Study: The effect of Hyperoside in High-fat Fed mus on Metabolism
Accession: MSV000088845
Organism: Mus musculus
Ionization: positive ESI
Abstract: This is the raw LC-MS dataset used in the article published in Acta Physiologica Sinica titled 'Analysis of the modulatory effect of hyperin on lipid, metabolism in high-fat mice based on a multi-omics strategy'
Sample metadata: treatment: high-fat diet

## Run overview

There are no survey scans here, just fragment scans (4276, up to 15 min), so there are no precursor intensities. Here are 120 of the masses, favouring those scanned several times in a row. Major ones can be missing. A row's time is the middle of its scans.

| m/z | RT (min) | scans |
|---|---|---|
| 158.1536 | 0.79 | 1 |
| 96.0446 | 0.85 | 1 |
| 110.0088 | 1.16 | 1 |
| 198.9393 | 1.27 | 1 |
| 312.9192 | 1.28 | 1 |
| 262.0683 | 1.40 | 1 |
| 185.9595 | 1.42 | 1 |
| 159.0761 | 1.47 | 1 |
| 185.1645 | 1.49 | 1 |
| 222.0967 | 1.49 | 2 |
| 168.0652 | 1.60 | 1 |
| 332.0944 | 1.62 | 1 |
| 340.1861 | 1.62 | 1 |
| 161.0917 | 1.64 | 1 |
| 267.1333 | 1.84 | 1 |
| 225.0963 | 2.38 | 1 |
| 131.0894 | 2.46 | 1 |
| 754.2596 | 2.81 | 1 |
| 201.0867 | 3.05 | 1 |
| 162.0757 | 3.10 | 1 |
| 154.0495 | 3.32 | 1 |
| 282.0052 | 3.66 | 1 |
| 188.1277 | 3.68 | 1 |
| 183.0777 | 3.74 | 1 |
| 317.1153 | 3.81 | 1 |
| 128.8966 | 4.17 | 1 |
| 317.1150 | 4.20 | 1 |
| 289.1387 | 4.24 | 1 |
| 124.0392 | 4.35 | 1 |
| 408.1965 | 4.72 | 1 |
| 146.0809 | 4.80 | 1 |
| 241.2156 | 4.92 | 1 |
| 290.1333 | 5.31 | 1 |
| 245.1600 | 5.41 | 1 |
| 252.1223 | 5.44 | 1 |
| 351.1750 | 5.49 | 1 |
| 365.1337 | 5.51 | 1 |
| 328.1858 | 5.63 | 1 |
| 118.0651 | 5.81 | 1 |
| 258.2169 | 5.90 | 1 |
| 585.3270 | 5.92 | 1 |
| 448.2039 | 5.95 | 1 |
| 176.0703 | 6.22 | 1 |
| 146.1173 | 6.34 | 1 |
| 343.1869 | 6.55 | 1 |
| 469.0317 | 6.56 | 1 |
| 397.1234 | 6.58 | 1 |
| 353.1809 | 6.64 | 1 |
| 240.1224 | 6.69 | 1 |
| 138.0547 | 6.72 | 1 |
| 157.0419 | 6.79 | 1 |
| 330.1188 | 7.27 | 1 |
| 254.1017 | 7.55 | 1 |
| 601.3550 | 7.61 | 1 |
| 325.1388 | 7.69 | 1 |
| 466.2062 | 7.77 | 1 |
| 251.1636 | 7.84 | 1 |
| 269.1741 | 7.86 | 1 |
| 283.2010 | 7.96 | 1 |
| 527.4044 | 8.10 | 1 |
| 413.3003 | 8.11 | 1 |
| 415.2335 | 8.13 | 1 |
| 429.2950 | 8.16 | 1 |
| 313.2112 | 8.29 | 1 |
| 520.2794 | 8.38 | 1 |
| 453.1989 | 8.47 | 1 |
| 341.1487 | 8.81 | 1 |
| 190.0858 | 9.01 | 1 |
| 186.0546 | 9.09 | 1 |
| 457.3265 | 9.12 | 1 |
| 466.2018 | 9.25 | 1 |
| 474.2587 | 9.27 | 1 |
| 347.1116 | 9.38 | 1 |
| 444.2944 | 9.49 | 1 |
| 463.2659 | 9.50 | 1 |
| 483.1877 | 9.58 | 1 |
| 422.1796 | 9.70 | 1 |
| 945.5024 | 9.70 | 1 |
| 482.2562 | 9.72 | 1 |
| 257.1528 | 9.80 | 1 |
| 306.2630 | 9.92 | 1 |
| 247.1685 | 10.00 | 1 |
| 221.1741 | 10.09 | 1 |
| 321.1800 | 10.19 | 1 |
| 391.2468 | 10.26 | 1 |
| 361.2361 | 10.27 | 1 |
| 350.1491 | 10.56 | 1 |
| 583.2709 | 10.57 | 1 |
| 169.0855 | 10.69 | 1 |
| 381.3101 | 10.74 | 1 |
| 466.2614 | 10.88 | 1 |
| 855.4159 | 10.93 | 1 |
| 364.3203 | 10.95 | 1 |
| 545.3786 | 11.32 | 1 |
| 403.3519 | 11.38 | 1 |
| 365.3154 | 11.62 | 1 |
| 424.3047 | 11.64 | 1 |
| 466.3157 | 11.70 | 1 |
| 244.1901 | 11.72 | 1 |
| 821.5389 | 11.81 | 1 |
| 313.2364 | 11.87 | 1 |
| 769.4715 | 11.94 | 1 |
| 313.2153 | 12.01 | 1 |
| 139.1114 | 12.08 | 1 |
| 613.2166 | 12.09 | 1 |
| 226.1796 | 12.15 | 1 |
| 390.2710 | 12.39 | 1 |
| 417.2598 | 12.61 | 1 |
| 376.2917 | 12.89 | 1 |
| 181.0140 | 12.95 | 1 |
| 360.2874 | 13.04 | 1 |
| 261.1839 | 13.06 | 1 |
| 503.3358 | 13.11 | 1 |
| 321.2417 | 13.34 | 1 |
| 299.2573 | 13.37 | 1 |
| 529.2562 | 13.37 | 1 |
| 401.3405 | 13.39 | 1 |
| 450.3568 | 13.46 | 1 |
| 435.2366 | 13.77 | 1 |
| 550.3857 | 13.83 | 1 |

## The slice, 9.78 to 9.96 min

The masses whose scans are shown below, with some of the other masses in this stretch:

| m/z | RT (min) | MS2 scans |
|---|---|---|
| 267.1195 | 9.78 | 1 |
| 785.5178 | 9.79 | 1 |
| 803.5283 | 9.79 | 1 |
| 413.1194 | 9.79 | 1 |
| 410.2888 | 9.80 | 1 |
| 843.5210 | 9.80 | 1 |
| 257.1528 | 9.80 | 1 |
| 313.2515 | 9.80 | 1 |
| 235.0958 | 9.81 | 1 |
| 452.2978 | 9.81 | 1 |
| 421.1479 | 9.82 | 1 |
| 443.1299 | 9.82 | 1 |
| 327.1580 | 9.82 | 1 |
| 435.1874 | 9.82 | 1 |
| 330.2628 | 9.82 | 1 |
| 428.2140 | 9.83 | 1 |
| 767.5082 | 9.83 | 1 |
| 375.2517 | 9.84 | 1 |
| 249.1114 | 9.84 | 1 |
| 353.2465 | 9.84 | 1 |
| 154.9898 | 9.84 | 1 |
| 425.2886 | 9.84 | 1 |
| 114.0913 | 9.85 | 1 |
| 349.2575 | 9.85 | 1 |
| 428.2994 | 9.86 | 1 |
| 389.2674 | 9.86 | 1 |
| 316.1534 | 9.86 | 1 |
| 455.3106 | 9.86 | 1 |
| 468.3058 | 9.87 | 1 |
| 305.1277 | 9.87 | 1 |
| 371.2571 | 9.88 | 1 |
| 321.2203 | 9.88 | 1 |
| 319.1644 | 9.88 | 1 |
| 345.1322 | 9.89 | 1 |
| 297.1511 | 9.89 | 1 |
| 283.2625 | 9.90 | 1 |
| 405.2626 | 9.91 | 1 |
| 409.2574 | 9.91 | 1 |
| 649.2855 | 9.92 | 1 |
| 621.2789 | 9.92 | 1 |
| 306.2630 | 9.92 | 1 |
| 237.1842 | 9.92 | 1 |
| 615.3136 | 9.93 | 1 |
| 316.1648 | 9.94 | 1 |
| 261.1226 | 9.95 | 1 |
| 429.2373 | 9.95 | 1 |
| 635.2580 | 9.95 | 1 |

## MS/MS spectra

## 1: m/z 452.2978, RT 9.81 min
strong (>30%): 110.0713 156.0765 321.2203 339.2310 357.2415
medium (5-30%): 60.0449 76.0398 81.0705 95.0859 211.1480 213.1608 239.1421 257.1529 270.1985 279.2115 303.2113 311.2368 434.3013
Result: Low-mass fragments fit 156.0765 C6H10N3O2+, 110.0713 C5H8N3+, 95.0859 C7H11+. Possible markers: 110.0713 (histidine immonium). No confident formula. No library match.

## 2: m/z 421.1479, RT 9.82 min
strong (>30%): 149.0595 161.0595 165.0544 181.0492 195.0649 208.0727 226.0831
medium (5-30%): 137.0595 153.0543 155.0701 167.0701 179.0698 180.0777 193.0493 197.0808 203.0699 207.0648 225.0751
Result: Likely formula C21H24O9 ([M+H]+, ion C21H25O9+).
Assigned peaks:
226.0831 = C11H14O5+•
225.0751 = C11H13O5+
208.0727 = C11H12O4+•
207.0648 = C11H11O4+
203.0699 = C12H11O3+
197.0808 = C10H13O4+
195.0649 = C10H11O4+
193.0493 = C10H9O4+
181.0492 = C9H9O4+
180.0777 = C10H12O3+•
179.0698 = C10H11O3+
167.0701 = C9H11O3+
165.0544 = C9H9O3+
161.0595 = C10H9O2+
155.0701 = C8H11O3+
153.0543 = C8H9O3+
149.0595 = C9H9O2+
137.0595 = C8H9O2+

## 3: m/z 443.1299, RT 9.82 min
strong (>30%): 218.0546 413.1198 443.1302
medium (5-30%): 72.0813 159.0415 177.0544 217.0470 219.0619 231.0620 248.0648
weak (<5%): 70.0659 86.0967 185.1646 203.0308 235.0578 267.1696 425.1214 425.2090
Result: Elutes with scan 2, and the two masses fit one molecule, C21H24O9, as [M+H]+ there and [M+Na]+ here. The ion is then C21H24NaO9+.
Assigned peaks:
443.1302 = precursor
425.1214 = C21H22NaO8+ (H2O lost)
413.1198 = C20H22NaO8+ (CH2O lost)
248.0648 = C11H13NaO5+•
231.0620 = C11H12NaO4+
219.0619 = C10H12NaO4+
218.0546 = C10H11NaO4+•
217.0470 = C10H10NaO4+
177.0544 = C10H9O3+
159.0415 = C8H8NaO2+

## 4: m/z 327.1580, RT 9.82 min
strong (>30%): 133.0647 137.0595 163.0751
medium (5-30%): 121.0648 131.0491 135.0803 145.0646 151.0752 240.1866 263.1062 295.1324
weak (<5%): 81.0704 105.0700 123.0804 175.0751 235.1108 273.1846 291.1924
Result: The ion is C20H23O4+.
Assigned peaks:
295.1324 = C19H19O3+ (CH4O lost)
263.1062 = C18H15O2+
175.0751 = C11H11O2+
163.0751 = C10H11O2+
151.0752 = C9H11O2+
145.0646 = C10H9O+
137.0595 = C8H9O2+
135.0803 = C9H11O+
133.0647 = C9H9O+
131.0491 = C9H7O+
123.0804 = C8H11O+
121.0648 = C8H9O+

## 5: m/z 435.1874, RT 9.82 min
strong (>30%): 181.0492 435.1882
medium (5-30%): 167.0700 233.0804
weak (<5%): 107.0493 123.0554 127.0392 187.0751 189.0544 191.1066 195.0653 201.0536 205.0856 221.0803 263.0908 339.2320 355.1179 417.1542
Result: Low-mass fragments fit 127.0392 C6H7O3+, 123.0554 C6H7N2O+, 107.0493 C7H7O+. No confident formula. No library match.

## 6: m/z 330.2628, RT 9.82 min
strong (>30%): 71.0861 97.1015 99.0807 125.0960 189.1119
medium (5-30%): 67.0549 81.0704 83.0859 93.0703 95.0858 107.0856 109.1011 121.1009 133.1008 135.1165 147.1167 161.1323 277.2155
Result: Likely formula C18H32O4 ([M+NH4]+, ion C18H36NO4+). Likely class: Fatty Acyls.
Assigned peaks:
277.2155 = C18H29O2+ (2 H2O + NH3 lost)
189.1119 = C9H17O4+
161.1323 = C12H17+
147.1167 = C11H15+
135.1165 = C10H15+
133.1008 = C10H13+
125.0960 = C8H13O+
121.1009 = C9H13+
109.1011 = C8H13+
107.0856 = C8H11+
99.0807 = C6H11O+
97.1015 = C7H13+
95.0858 = C7H11+
93.0703 = C7H9+
83.0859 = C6H11+
81.0704 = C6H9+
71.0861 = C5H11+
67.0549 = C5H7+

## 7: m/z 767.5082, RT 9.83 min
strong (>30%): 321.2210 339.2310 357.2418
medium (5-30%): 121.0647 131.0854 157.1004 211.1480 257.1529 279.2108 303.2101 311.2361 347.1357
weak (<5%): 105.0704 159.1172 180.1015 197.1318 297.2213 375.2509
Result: Tentative composition C46H71O9+. Another ion of the same compound would help confirm this.
Assigned peaks:
357.2418 = C23H33O3+
339.2310 = C23H31O2+
321.2210 = C23H29O+
311.2361 = C22H31O+
303.2101 = C23H27+
279.2108 = C21H27+
257.1529 = C17H21O2+
211.1480 = C16H19+
157.1004 = C12H13+
131.0854 = C10H11+
121.0647 = C8H9O+

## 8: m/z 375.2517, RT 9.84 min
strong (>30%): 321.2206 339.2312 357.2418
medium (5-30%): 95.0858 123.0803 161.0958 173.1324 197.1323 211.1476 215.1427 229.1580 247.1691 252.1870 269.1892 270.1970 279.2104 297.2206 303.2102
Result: The ion is C23H35O4+. Likely class: Steroids and steroid derivatives.
Assigned peaks:
357.2418 = C23H33O3+ (H2O lost)
339.2312 = C23H31O2+ (2 H2O lost)
321.2206 = C23H29O+ (3 H2O lost)
303.2102 = C23H27+
297.2206 = C21H29O+ (C2H6O3 lost)
279.2104 = C21H27+
270.1970 = C19H26O+•
269.1892 = C19H25O+
252.1870 = C19H24+•
247.1691 = C16H23O2+
229.1580 = C16H21O+
215.1427 = C15H19O+
211.1476 = C16H19+
197.1323 = C15H17+
173.1324 = C13H17+
161.0958 = C11H13O+
123.0803 = C8H11O+
95.0858 = C7H11+

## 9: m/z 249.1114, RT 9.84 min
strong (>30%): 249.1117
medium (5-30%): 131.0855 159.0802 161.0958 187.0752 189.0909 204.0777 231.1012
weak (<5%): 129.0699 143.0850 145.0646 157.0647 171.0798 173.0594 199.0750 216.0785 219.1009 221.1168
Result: The ion is C14H17O4+.
Assigned peaks:
249.1117 = precursor
231.1012 = C14H15O3+ (H2O lost)
221.1168 = C13H17O3+ (CO lost)
219.1009 = C13H15O3+ (CH2O lost)
216.0785 = C13H12O3+•
204.0777 = C12H12O3+•
199.0750 = C13H11O2+
189.0909 = C12H13O2+ (C2H4O2 lost)
187.0752 = C12H11O2+ (C2H6O2 lost)
173.0594 = C11H9O2+ (C3H8O2 lost)
171.0798 = C12H11O+ (C2H6O3 lost)
161.0958 = C11H13O+ (C3H4O3 lost)
159.0802 = C11H11O+ (C3H6O3 lost)
157.0647 = C11H9O+ (C3H8O3 lost)
145.0646 = C10H9O+
143.0850 = C11H11+
131.0855 = C10H11+
129.0699 = C10H9+

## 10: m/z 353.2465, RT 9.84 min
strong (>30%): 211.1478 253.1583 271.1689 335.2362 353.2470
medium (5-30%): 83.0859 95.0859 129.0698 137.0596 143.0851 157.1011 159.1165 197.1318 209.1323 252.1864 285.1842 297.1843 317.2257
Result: The ion is C24H33O2+. Likely class: Steroids and steroid derivatives. May be an in-source fragment.
Assigned peaks:
353.2470 = precursor
335.2362 = C24H31O+ (H2O lost)
317.2257 = C24H29+ (2 H2O lost)
297.1843 = C20H25O2+ (C4H8 lost)
285.1842 = C19H25O2+ (C5H8 lost)
271.1689 = C18H23O2+ (C6H10 lost)
253.1583 = C18H21O+
252.1864 = C19H24+•
211.1478 = C16H19+
209.1323 = C16H17+
197.1318 = C15H17+
159.1165 = C12H15+
157.1011 = C12H13+
143.0851 = C11H11+
137.0596 = C8H9O2+
129.0698 = C10H9+
95.0859 = C7H11+
83.0859 = C6H11+

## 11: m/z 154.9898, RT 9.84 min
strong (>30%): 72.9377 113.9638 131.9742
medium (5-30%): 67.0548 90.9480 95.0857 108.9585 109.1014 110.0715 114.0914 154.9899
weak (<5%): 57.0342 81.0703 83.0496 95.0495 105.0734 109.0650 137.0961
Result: Reads as inorganic or metal-containing ion.

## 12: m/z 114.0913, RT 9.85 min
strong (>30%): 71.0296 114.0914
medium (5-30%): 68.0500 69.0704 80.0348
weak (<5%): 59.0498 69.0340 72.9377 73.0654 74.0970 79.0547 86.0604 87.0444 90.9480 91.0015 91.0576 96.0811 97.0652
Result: Likely formula C6H11NO ([M+H]+, ion C6H12NO+).

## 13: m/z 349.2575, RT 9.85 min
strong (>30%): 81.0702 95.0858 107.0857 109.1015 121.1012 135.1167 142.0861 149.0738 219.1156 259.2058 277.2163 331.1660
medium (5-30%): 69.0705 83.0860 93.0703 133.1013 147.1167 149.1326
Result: Likely formula C18H36O6 ([M+H]+, ion C18H37O6+).
Chance of each structure for C18H36O6 [M+H]+:
9,10,12,13-Tetrahydroxyoctadecanoic acid, CCCCCC(O)C(O)CC(O)C(O)CCCCCCCC(=O)O: 19%
O=C(O)CCCCCCCC(O)CCC(O)C(O)CCCCCO (in silico): 5%
something else: 76%
Assigned peaks:
277.2163 = C18H29O2+
259.2058 = C18H27O+
149.1326 = C11H17+
147.1167 = C11H15+
135.1167 = C10H15+
133.1013 = C10H13+
121.1012 = C9H13+
109.1015 = C8H13+
107.0857 = C8H11+
95.0858 = C7H11+
93.0703 = C7H9+
83.0860 = C6H11+
81.0702 = C6H9+
69.0705 = C5H9+

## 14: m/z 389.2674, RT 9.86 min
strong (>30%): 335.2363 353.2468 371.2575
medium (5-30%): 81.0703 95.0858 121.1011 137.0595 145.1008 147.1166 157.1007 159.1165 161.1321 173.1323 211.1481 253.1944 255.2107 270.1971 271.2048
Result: Likely formula C24H40O6 ([M+H-2H2O]+, ion C24H37O4+). Likely class: Steroids and steroid derivatives.
Chance of each structure:
3beta,7alpha,12alpha-Trihydroxychol-5-en-24-oic Acid, CC(CCC(=O)O)C1CCC2C3C(O)C=C4CC(O)CCC4(C)C3CC(O)C12C as [M+H-H2O]+: 11%
CC(CCC(=O)O)C1CCC2C3C(O)C(O)C4CC(O)CCC4(C)C3CC(O)C12C as [M+H-2H2O]+: 5%
CC(CCC(=O)O)C1CCC2C3C(=O)C(O)C4CC(O)CCC4(C)C3CCC12C as [M+H-H2O]+: 4%
something else: 80%
Assigned peaks:
371.2575 = C24H35O3+ (H2O lost)
353.2468 = C24H33O2+ (2 H2O lost)
335.2363 = C24H31O+ (3 H2O lost)
271.2048 = C19H27O+
270.1971 = C19H26O+•
255.2107 = C19H27+
253.1944 = C19H25+
211.1481 = C16H19+
173.1323 = C13H17+
161.1321 = C12H17+
159.1165 = C12H15+
157.1007 = C12H13+
147.1166 = C11H15+
145.1008 = C11H13+
137.0595 = C8H9O2+
121.1011 = C9H13+
95.0858 = C7H11+
81.0703 = C6H9+

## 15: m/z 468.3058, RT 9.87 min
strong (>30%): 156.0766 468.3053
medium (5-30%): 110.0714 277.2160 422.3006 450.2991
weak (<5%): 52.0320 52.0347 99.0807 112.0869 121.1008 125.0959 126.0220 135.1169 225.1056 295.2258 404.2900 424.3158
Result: Likely formula C24H41N3O6 ([M+H]+, ion C24H42N3O6+).
Assigned peaks:
468.3053 = precursor
424.3158 = C23H42N3O4+ (CO2 lost)
422.3006 = C23H40N3O4+ (CH2O2 lost)
404.2900 = C23H38N3O3+ (CH2O2 + H2O lost)
277.2160 = C18H29O2+
156.0766 = C6H10N3O2+
135.1169 = C10H15+
125.0959 = C8H13O+
121.1008 = C9H13+
112.0869 = C5H10N3+
110.0714 = C5H8N3+
99.0807 = C6H11O+

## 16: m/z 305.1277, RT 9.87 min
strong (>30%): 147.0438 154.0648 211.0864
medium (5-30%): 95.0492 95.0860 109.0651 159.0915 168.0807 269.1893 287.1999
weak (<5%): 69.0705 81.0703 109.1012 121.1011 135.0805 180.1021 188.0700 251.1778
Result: Likely formula C19H16N2O2 ([M+H]+, ion C19H17N2O2+).
Chance of each structure for C19H18N2O3 [M+H-H2O]+:
N-(p-Coumaroyl) serotonin, O=C(C=Cc1ccc(O)cc1)NCCc1c[nH]c2ccc(O)cc12: 12%
something else: 88%
Assigned peaks:
211.0864 = C13H11N2O+ (C6H6O lost)
168.0807 = C12H10N+
159.0915 = C10H11N2+
154.0648 = C11H8N+
147.0438 = C9H7O2+
109.0651 = C7H9O+
95.0860 = C7H11+
95.0492 = C6H7O+
81.0703 = C6H9+

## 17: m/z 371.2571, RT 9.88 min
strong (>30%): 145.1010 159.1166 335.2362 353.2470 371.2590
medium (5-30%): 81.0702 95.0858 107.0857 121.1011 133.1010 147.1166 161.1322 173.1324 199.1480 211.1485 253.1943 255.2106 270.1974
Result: The ion is C24H35O3+.
Assigned peaks:
371.2590 = precursor
353.2470 = C24H33O2+ (H2O lost)
335.2362 = C24H31O+ (2 H2O lost)
270.1974 = C19H26O+•
255.2106 = C19H27+
253.1943 = C19H25+
211.1485 = C16H19+
199.1480 = C15H19+
173.1324 = C13H17+
161.1322 = C12H17+
159.1166 = C12H15+
147.1166 = C11H15+
145.1010 = C11H13+
133.1010 = C10H13+
121.1011 = C9H13+
107.0857 = C8H11+
95.0858 = C7H11+
81.0702 = C6H9+

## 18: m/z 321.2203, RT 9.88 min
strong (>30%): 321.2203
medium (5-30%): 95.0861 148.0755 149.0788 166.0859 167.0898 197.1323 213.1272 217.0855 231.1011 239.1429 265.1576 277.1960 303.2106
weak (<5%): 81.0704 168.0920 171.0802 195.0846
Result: The ion is C23H29O+. Another ion of the same compound would help confirm this.
Assigned peaks:
321.2203 = precursor
303.2106 = C23H27+ (H2O lost)
277.1960 = C21H25+ (C2H4O lost)
239.1429 = C17H19O+ (C6H10 lost)
213.1272 = C15H17O+
197.1323 = C15H17+
171.0802 = C12H11O+
95.0861 = C7H11+
81.0704 = C6H9+

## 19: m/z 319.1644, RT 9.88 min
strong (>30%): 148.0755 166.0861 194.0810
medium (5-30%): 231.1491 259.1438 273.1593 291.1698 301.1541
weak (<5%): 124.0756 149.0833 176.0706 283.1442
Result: Likely formula C17H22N2O4 ([M+H]+, ion C17H23N2O4+).
Assigned peaks:
301.1541 = C17H21N2O3+ (H2O lost)
291.1698 = C16H23N2O3+ (CO lost)
273.1593 = C16H21N2O2+ (CH2O2 lost)
259.1438 = C15H19N2O2+ (C2H4O2 lost)
231.1491 = C14H19N2O+ (C3H4O3 lost)
194.0810 = C10H12NO3+
166.0861 = C9H12NO2+
148.0755 = C9H10NO+

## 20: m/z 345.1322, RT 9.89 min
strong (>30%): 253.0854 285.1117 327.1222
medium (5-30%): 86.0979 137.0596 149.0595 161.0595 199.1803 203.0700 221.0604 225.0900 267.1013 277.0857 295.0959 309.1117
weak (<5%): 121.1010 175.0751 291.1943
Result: Precursor ion composition C19H21O6+; no structure assigned.
Assigned peaks:
327.1222 = C19H19O5+ (H2O lost)
309.1117 = C19H17O4+ (2 H2O lost)
295.0959 = C18H15O4+
285.1117 = C17H17O4+ (C2H4O2 lost)
277.0857 = C18H13O3+
267.1013 = C17H15O3+ (C2H6O3 lost)
253.0854 = C16H13O3+ (C3H8O3 lost)
225.0900 = C15H13O2+
203.0700 = C12H11O3+
175.0751 = C11H11O2+
161.0595 = C10H9O2+
149.0595 = C9H9O2+
137.0596 = C8H9O2+
121.1010 = C9H13+

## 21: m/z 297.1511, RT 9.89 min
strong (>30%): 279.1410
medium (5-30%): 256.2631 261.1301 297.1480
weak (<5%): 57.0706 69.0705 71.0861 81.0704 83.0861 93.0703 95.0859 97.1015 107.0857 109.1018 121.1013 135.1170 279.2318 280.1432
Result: Precursor loses H2O to 279.1410, 2 H2O to 261.1301. Formula candidates: C16H25O3S+ 0.89. Top candidate: [M+H]+ of C16H24O3S. Under C16H25O3S+: fragments: 279.1410 C16H23O2S+, 261.1301 C16H21OS+, 95.0859 C7H11+, 83.0861 C6H11+. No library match.

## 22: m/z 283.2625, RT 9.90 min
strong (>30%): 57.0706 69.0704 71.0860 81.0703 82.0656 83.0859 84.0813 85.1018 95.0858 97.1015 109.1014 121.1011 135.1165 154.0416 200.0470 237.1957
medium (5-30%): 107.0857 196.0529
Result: Low-mass fragments fit 109.1014 C8H13+, 97.1015 C7H13+, 95.0858 C7H11+, 83.0859 C6H11+, 82.0656 C5H8N+, 81.0703 C6H9+, 69.0704 C5H9+. No confident formula. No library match.

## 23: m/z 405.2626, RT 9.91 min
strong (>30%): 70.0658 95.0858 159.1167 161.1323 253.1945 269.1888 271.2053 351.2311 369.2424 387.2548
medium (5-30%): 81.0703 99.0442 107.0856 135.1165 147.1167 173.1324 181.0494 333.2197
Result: Precursor loses 2 H2O to 369.2424, 3 H2O to 351.2311. Low-mass fragments fit 173.1324 C13H17+, 161.1323 C12H17+, 159.1167 C12H15+, 147.1167 C11H15+, 135.1165 C10H15+, 107.0856 C8H11+, 99.0442 C5H7O2+, 95.0858 C7H11+, 81.0703 C6H9+. No confident formula. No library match.

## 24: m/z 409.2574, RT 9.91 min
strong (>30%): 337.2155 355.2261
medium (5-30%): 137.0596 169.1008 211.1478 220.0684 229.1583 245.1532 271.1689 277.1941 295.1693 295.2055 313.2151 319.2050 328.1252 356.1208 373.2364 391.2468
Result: The ion is C23H37O6+.
Assigned peaks:
391.2468 = C23H35O5+ (H2O lost)
373.2364 = C23H33O4+ (2 H2O lost)
355.2261 = C23H31O3+ (3 H2O lost)
337.2155 = C23H29O2+
319.2050 = C23H27O+
295.2055 = C21H27O+
295.1693 = C20H23O2+
277.1941 = C21H25+
245.1532 = C16H21O2+
229.1583 = C16H21O+
211.1478 = C16H19+
169.1008 = C13H13+
137.0596 = C8H9O2+

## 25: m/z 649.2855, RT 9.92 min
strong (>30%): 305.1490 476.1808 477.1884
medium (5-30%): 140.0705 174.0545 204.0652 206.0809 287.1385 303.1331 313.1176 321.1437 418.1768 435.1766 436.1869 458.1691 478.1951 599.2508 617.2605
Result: Tentative composition C34H41N4O9+.
Assigned peaks:
617.2605 = C33H37N4O8+ (CH4O lost)
599.2508 = C33H35N4O7+
478.1951 = C23H30N2O9+•
477.1884 = C26H27N3O6+•
476.1808 = C26H26N3O6+
436.1869 = C24H26N3O5+
435.1766 = C21H27N2O8+
418.1768 = C24H24N3O4+
321.1437 = C16H21N2O5+
313.1176 = C17H17N2O4+
305.1490 = C16H21N2O4+
303.1331 = C16H19N2O4+
287.1385 = C16H19N2O3+
206.0809 = C11H12NO3+
204.0652 = C11H10NO3+
174.0545 = C10H8NO2+
140.0705 = C7H10NO2+

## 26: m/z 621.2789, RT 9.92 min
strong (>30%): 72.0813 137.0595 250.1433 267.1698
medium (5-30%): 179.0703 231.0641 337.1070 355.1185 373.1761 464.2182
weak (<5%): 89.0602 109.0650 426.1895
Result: Formula candidates: C34H41N2O9+ 0.21. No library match.

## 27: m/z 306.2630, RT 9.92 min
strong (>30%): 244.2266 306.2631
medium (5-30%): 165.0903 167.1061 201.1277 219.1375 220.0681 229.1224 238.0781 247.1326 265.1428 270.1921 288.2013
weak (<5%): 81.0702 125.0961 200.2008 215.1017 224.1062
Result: Tentative composition C16H36NO4+. The call may need more than this one scan.

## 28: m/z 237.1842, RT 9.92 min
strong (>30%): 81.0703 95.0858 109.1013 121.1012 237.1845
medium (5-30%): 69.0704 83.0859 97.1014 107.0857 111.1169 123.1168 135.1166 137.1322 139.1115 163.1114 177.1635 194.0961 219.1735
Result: Likely formula C15H24O2 ([M+H]+, ion C15H25O2+).
Assigned peaks:
237.1845 = precursor
219.1735 = C15H23O+ (H2O lost)
177.1635 = C13H21+ (C2H4O2 lost)
163.1114 = C11H15O+ (C4H10O lost)
139.1115 = C9H15O+ (C6H10O lost)
137.1322 = C10H17+
135.1166 = C10H15+
123.1168 = C9H15+
121.1012 = C9H13+
111.1169 = C8H15+
109.1013 = C8H13+
107.0857 = C8H11+
97.1014 = C7H13+
95.0858 = C7H11+
83.0859 = C6H11+
81.0703 = C6H9+
69.0704 = C5H9+

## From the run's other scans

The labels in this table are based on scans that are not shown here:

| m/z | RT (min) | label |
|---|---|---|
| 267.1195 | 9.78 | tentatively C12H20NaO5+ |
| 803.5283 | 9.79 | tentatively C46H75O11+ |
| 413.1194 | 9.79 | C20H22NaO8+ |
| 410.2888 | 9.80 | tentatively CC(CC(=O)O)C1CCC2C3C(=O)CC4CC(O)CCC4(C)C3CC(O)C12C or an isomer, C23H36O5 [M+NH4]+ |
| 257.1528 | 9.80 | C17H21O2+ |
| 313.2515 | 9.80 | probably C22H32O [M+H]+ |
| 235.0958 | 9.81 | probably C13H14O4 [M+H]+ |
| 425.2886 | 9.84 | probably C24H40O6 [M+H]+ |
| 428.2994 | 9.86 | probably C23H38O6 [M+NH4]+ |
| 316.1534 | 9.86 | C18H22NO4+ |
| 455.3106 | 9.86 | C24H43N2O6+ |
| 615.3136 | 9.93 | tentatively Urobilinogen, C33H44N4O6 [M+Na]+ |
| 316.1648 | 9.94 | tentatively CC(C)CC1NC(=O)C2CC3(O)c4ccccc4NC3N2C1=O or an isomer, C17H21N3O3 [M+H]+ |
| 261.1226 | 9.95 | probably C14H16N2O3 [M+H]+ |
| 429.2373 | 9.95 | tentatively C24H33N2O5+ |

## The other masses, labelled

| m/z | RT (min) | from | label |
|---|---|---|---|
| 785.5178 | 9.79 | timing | probably [2M+H]+ of the molecule that gives 410.2888 (C23H36O5) |
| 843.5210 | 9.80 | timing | probably [2M+Na]+ of the molecule that gives 428.2994 (C23H38O6) |
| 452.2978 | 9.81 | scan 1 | unassigned |
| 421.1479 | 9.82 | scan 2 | probably C21H24O9 [M+H]+ |
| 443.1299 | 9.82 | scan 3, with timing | probably [M+Na]+ of the molecule that gives 421.1479 (C21H24O9) |
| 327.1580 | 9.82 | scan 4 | C20H23O4+ |
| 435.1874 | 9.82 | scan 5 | unassigned |
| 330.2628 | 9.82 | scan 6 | probably C18H32O4 [M+NH4]+ |
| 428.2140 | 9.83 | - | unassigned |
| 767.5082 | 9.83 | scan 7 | tentatively C46H71O9+ |
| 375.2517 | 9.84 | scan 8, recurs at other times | C23H35O4+ (perhaps background, or a peak's tail) |
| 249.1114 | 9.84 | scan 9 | C14H17O4+ |
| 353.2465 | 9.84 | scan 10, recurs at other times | C24H33O2+ (perhaps background, or a peak's tail) |
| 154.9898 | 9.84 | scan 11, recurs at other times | probably an inorganic or metal-containing ion (perhaps background, or a peak's tail) |
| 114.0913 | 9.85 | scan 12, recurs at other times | probably C6H11NO [M+H]+ (perhaps background, or a peak's tail) |
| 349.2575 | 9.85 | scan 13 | probably C18H36O6 [M+H]+ |
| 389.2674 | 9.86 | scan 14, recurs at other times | probably C24H40O6 [M+H-2H2O]+ (perhaps background, or a peak's tail) |
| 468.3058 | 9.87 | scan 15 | probably C24H41N3O6 [M+H]+ |
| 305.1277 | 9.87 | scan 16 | probably C19H16N2O2 [M+H]+ |
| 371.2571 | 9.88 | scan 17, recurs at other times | C24H35O3+ (perhaps background, or a peak's tail) |
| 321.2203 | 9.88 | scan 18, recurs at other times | probably C23H29O+ (perhaps background, or a peak's tail) |
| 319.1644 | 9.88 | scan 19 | probably C17H22N2O4 [M+H]+ |
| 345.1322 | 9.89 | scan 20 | C19H21O6+ |
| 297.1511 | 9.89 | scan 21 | unassigned |
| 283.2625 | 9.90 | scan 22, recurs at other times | unassigned (perhaps background, or a peak's tail) |
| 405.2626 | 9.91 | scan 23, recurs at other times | unassigned (perhaps background, or a peak's tail) |
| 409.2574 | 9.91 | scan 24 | C23H37O6+ |
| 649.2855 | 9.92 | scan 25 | tentatively C34H41N4O9+ |
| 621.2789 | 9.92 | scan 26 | unassigned |
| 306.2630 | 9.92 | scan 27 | tentatively C16H36NO4+ |
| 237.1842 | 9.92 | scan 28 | probably C15H24O2 [M+H]+ |
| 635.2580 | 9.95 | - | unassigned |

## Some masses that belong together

- At 9.80 min, 2 masses probably come from one molecule, tentatively CC(CC(=O)O)C1CCC2C3C(=O)CC4CC(O)CCC4(C)C3CC(O)C12C or an isomer (C23H36O5): 410.2888 [M+NH4]+ and 785.5178 [2M+H]+.
- At 9.82 min, 2 masses probably come from one molecule, C21H24O9: 421.1479 [M+H]+ and 443.1299 [M+Na]+.
- At 9.86 min, 2 masses probably come from one molecule, C23H38O6: 428.2994 [M+NH4]+ and 843.5210 [2M+Na]+.